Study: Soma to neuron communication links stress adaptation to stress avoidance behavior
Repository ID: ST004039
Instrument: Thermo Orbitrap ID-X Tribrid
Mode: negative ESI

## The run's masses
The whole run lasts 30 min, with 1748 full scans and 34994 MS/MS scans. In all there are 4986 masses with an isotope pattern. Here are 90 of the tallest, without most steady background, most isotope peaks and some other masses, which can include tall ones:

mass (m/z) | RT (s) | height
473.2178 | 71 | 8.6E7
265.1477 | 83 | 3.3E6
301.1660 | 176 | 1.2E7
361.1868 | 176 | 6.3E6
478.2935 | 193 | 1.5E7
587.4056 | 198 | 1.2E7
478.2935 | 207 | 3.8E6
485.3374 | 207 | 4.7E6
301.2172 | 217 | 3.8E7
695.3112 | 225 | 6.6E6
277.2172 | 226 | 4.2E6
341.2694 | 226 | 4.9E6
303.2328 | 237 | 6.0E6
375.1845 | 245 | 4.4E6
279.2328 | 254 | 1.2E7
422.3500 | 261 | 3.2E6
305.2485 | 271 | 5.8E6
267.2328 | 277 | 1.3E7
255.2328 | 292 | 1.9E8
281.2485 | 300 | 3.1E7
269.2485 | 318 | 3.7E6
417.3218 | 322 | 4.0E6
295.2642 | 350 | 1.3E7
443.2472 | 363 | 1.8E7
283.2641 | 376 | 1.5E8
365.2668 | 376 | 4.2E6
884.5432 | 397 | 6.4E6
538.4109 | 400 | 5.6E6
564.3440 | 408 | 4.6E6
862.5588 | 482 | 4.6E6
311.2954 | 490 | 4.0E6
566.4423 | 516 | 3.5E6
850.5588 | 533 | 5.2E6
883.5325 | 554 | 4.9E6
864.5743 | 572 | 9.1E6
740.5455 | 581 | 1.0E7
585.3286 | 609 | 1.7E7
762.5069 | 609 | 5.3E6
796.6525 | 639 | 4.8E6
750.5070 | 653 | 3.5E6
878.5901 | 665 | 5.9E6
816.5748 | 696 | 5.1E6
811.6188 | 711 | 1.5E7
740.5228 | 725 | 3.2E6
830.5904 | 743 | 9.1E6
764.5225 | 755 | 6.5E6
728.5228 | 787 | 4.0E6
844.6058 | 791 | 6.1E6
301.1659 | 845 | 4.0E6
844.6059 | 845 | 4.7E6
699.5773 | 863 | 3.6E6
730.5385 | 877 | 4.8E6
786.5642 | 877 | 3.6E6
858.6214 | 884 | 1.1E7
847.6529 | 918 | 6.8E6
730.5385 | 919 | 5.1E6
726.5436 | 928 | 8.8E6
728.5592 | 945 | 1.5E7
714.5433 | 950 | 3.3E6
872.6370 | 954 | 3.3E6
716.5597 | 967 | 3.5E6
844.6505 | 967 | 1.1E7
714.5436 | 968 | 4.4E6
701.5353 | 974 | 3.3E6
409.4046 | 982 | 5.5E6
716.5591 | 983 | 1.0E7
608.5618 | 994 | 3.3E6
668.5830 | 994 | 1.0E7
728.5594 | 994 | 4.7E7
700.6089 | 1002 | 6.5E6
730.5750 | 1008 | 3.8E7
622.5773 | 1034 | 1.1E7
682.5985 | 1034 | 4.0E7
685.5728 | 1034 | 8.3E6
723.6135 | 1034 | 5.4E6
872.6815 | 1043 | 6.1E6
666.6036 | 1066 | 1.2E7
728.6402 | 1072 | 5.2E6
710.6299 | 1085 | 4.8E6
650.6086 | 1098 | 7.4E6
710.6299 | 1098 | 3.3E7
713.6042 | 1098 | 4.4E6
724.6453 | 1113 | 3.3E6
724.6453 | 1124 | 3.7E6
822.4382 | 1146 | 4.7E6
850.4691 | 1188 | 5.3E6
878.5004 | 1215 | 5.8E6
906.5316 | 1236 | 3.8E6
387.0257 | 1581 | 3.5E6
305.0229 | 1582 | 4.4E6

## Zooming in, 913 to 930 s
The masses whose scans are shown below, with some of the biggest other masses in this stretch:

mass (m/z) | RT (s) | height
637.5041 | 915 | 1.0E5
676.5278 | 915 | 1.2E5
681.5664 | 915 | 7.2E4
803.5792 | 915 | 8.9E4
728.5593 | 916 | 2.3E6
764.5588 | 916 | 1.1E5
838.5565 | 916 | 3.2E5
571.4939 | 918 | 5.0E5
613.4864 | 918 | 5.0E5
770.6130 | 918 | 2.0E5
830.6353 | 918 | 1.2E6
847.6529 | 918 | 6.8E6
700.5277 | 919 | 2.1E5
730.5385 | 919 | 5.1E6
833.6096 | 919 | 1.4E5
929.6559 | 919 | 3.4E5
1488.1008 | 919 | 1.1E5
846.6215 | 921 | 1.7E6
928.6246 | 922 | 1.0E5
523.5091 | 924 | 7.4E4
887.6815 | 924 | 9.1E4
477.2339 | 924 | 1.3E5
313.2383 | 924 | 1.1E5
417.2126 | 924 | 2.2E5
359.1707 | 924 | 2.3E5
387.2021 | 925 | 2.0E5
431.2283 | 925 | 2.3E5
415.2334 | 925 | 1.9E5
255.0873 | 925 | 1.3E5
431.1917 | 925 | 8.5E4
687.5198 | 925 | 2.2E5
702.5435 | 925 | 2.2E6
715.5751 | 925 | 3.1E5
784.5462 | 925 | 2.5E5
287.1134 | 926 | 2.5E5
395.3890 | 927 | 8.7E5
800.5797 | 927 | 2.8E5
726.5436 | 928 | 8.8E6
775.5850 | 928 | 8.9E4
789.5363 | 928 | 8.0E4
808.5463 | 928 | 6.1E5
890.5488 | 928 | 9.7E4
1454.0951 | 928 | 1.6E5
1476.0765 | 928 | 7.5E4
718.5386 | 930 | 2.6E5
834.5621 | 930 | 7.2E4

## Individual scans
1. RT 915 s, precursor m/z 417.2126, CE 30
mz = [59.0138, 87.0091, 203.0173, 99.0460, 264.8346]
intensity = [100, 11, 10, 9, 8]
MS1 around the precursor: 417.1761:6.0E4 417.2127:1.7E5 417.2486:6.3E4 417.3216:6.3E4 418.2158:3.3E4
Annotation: Ion formula C20H33O9-; adduct and structure open.
Fragment ions:
59.0138 = C2H3O2-
87.0091 = C3H3O3-
99.0460 = C5H7O2-

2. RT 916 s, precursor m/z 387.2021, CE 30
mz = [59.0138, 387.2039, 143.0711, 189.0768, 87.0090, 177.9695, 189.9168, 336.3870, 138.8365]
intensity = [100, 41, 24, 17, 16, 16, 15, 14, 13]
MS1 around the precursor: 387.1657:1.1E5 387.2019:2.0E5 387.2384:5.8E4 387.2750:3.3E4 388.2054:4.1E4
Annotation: Ion formula C19H31O8-; adduct and structure open.
Fragment ions:
59.0138 = C2H3O2-
87.0090 = C3H3O3-
143.0711 = C7H11O3-
189.0768 = C8H13O5- (C11H18O3 lost)
387.2039 = precursor

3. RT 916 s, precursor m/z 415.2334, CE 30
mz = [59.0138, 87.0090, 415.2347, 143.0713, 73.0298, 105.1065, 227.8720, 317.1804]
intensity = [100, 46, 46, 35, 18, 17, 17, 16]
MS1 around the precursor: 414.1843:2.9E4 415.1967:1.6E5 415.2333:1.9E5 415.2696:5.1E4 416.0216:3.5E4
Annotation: Ion formula C21H35O8-; adduct and structure open.
Fragment ions:
59.0138 = C2H3O2-
73.0298 = C3H5O2-
87.0090 = C3H3O3-
143.0713 = C7H11O3-
415.2347 = precursor

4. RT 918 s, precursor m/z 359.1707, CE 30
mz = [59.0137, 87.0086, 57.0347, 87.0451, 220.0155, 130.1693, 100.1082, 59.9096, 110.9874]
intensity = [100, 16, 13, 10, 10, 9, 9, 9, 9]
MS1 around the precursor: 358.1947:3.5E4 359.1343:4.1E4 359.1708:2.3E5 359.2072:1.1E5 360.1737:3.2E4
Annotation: Ion formula C17H27O8-; adduct and structure open.
Fragment ions:
57.0347 = C3H5O-
59.0137 = C2H3O2-
87.0086 = C3H3O3-
87.0451 = C4H7O2-

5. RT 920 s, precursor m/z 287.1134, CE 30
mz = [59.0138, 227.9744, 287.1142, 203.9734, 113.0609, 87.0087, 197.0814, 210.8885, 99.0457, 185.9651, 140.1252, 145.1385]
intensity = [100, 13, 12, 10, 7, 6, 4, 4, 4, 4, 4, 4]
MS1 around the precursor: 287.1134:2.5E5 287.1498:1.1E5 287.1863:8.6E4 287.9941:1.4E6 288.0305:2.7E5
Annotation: Best ion formula, uncertain: C13H19O7-.
Fragment ions:
59.0138 = C2H3O2-
87.0087 = C3H3O3-
113.0609 = C6H9O2- (C7H10O5 lost)
197.0814 = C10H13O4- (C3H6O3 lost)
287.1142 = precursor

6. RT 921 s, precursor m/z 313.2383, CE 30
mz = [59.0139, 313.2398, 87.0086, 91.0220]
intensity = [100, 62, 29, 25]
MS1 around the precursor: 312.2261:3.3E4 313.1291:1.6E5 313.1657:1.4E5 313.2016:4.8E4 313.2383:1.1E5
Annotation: Best ion formula, uncertain: C18H33O4-. The spectrum may be mixed.
Fragment ions:
59.0139 = C2H3O2-
87.0086 = C3H3O3-
313.2398 = precursor

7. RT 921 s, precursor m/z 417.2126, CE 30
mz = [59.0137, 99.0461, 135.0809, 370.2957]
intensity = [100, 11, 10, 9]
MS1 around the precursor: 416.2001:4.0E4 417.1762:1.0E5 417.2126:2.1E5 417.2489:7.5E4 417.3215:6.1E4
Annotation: Best ion formula, uncertain: C20H33O9-. The spectrum may be mixed.
Fragment ions:
59.0137 = C2H3O2-
99.0461 = C5H7O2-
135.0809 = C9H11O-

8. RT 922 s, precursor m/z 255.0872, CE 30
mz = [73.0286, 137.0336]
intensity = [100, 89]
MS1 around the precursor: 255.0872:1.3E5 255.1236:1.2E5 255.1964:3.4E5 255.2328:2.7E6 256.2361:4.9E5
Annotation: Ion formula C12H15O6-; adduct and structure open. This scan alone may not settle the call. The spectrum may be mixed.
Fragment ions:
73.0286 = C3H5O2- (C9H10O4 lost)

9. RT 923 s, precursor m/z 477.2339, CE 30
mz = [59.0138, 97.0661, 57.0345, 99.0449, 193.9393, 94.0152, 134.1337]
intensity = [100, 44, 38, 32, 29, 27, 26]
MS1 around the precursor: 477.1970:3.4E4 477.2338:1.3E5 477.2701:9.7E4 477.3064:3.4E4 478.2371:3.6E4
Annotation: Best ion formula, uncertain: C22H37O11-. The spectrum may be mixed.
Fragment ions:
57.0345 = C3H5O-
59.0138 = C2H3O2-
97.0661 = C6H9O-
99.0449 = C5H7O2-

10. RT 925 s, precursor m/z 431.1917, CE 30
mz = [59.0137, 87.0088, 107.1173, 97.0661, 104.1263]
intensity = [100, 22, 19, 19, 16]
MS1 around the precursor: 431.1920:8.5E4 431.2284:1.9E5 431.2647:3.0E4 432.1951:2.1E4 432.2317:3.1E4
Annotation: Best ion formula, uncertain: C20H31O10-. The spectrum may be mixed.
Fragment ions:
59.0137 = C2H3O2-
87.0088 = C3H3O3-
97.0661 = C6H9O-

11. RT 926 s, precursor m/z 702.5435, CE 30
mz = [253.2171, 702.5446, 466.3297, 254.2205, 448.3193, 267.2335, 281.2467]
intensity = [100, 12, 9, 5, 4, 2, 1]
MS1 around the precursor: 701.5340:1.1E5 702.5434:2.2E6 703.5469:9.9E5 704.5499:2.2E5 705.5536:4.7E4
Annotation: Ion formula C39H77NO7P-; adduct and structure open. Likely class: Glycerophospholipids.
Fragment ions:
253.2171 = C16H29O2-
466.3297 = C23H49NO6P-
702.5446 = precursor

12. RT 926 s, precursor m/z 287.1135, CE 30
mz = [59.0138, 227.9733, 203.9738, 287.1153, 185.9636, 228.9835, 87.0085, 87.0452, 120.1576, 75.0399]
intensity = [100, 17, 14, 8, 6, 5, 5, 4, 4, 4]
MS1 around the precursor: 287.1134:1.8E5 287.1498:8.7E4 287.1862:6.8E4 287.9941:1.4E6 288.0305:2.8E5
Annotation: Best ion formula, uncertain: C13H19O7-.
Fragment ions:
59.0138 = C2H3O2-
87.0085 = C3H3O3-
87.0452 = C4H7O2-
287.1153 = precursor

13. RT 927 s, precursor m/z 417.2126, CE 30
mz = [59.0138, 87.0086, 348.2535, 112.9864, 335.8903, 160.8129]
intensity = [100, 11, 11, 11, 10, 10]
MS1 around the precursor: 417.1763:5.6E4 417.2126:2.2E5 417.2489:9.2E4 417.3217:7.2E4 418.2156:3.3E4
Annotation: Best ion formula, uncertain: C20H33O9-.
Fragment ions:
59.0138 = C2H3O2-
87.0086 = C3H3O3-

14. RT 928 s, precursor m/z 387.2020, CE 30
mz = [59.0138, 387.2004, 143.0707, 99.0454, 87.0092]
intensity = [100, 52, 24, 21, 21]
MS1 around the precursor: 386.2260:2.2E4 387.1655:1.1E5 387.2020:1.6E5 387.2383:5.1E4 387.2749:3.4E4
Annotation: Best ion formula, uncertain: C19H31O8-. The spectrum may be mixed.
Fragment ions:
59.0138 = C2H3O2-
87.0092 = C3H3O3-
99.0454 = C5H7O2-
143.0707 = C7H11O3-
387.2004 = precursor

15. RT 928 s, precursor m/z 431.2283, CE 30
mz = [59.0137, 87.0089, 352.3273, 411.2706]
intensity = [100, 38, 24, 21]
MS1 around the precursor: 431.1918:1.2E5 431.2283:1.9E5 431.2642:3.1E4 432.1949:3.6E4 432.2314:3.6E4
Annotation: Ion formula C21H35O9-; adduct and structure open. This scan alone may not settle the call.
Fragment ions:
59.0137 = C2H3O2-
87.0089 = C3H3O3-

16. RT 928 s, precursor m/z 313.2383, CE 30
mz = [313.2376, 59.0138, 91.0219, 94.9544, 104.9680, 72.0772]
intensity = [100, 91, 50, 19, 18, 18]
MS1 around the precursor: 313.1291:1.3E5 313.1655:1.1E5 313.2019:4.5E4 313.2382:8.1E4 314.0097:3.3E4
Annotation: Best ion formula, uncertain: C18H33O4-. The spectrum may be mixed.

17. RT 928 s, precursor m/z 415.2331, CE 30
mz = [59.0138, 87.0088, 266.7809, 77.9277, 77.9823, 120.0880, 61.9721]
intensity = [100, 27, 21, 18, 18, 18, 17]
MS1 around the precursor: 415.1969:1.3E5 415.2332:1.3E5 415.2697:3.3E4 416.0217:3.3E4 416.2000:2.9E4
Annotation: Best ion formula, uncertain: C21H35O8-. The spectrum may be mixed.
Fragment ions:
59.0138 = C2H3O2-
87.0088 = C3H3O3-

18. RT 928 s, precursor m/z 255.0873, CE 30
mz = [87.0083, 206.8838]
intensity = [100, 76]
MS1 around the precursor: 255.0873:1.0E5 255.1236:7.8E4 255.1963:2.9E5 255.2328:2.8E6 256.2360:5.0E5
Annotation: Ion formula C12H15O6-; adduct and structure open. This scan alone may not settle the call. The spectrum may be mixed.
Fragment ions:
87.0083 = C3H3O3- (C9H12O3 lost)

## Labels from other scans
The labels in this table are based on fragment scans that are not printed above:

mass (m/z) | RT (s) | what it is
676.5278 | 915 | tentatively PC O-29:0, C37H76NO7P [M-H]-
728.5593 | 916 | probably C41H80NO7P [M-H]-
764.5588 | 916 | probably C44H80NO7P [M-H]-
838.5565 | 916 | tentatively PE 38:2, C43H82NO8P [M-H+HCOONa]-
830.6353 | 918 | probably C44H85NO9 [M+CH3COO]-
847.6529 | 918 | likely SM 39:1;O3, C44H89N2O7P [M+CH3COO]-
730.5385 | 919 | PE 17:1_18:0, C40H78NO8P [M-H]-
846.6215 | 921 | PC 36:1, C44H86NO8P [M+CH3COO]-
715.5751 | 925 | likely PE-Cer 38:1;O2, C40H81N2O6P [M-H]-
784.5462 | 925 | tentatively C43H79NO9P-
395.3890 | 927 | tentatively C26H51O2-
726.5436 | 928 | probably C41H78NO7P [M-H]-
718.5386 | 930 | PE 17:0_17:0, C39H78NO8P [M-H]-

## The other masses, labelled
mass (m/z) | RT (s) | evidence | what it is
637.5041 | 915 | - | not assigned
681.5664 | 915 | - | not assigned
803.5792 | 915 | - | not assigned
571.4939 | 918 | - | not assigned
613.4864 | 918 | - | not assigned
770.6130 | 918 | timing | probably [M-H]- of the molecule that gives 830.6353 (C44H85NO9)
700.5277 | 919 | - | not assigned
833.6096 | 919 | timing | probably [M+NO3]- of the molecule that gives 830.6353 (C44H85NO9)
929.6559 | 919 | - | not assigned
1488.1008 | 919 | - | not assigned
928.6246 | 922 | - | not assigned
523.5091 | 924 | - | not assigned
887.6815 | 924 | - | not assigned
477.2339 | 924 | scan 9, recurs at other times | tentatively C22H37O11- (the spectrum may be mixed) (perhaps background, or a peak's tail)
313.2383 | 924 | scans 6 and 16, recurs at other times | tentatively C18H33O4- (the spectrum may be mixed) (perhaps background, or a peak's tail)
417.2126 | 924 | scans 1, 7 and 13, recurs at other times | C20H33O9- (perhaps background, or a peak's tail)
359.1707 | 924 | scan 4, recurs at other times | C17H27O8- (perhaps background, or a peak's tail)
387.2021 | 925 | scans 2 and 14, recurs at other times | C19H31O8- (perhaps background, or a peak's tail)
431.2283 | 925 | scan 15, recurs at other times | probably C21H35O9- (perhaps background, or a peak's tail)
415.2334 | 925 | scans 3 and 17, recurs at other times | C21H35O8- (perhaps background, or a peak's tail)
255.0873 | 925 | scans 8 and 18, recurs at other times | probably C12H15O6- (the spectrum may be mixed) (perhaps background, or a peak's tail)
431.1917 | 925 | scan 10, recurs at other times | tentatively C20H31O10- (the spectrum may be mixed) (perhaps background, or a peak's tail)
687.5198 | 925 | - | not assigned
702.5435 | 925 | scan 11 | C39H77NO7P-
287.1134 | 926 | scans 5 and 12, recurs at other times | tentatively C13H19O7- (perhaps background, or a peak's tail)
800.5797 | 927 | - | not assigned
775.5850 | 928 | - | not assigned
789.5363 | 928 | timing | probably [M+NO3]- of the molecule that gives 726.5436 (C41H78NO7P)
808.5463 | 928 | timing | probably [M-H+CH3COONa]- of the molecule that gives 726.5436 (C41H78NO7P)
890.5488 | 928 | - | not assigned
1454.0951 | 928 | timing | probably [2M-H]- of the molecule that gives 726.5436 (C41H78NO7P)
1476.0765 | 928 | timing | probably [2M+Na-2H]- of the molecule that gives 726.5436 (C41H78NO7P)
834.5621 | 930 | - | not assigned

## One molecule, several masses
- At 918 s, 3 masses probably come from one molecule, C44H85NO9: 830.6353 [M+CH3COO]-, 770.6130 [M-H]- and 833.6096 [M+NO3]-.
- At 928 s, 5 masses probably come from one molecule, C41H78NO7P: 726.5436 [M-H]-, 789.5363 [M+NO3]-, 808.5463 [M-H+CH3COONa]-, 1454.0951 [2M-H]- and 1476.0765 [2M+Na-2H]-.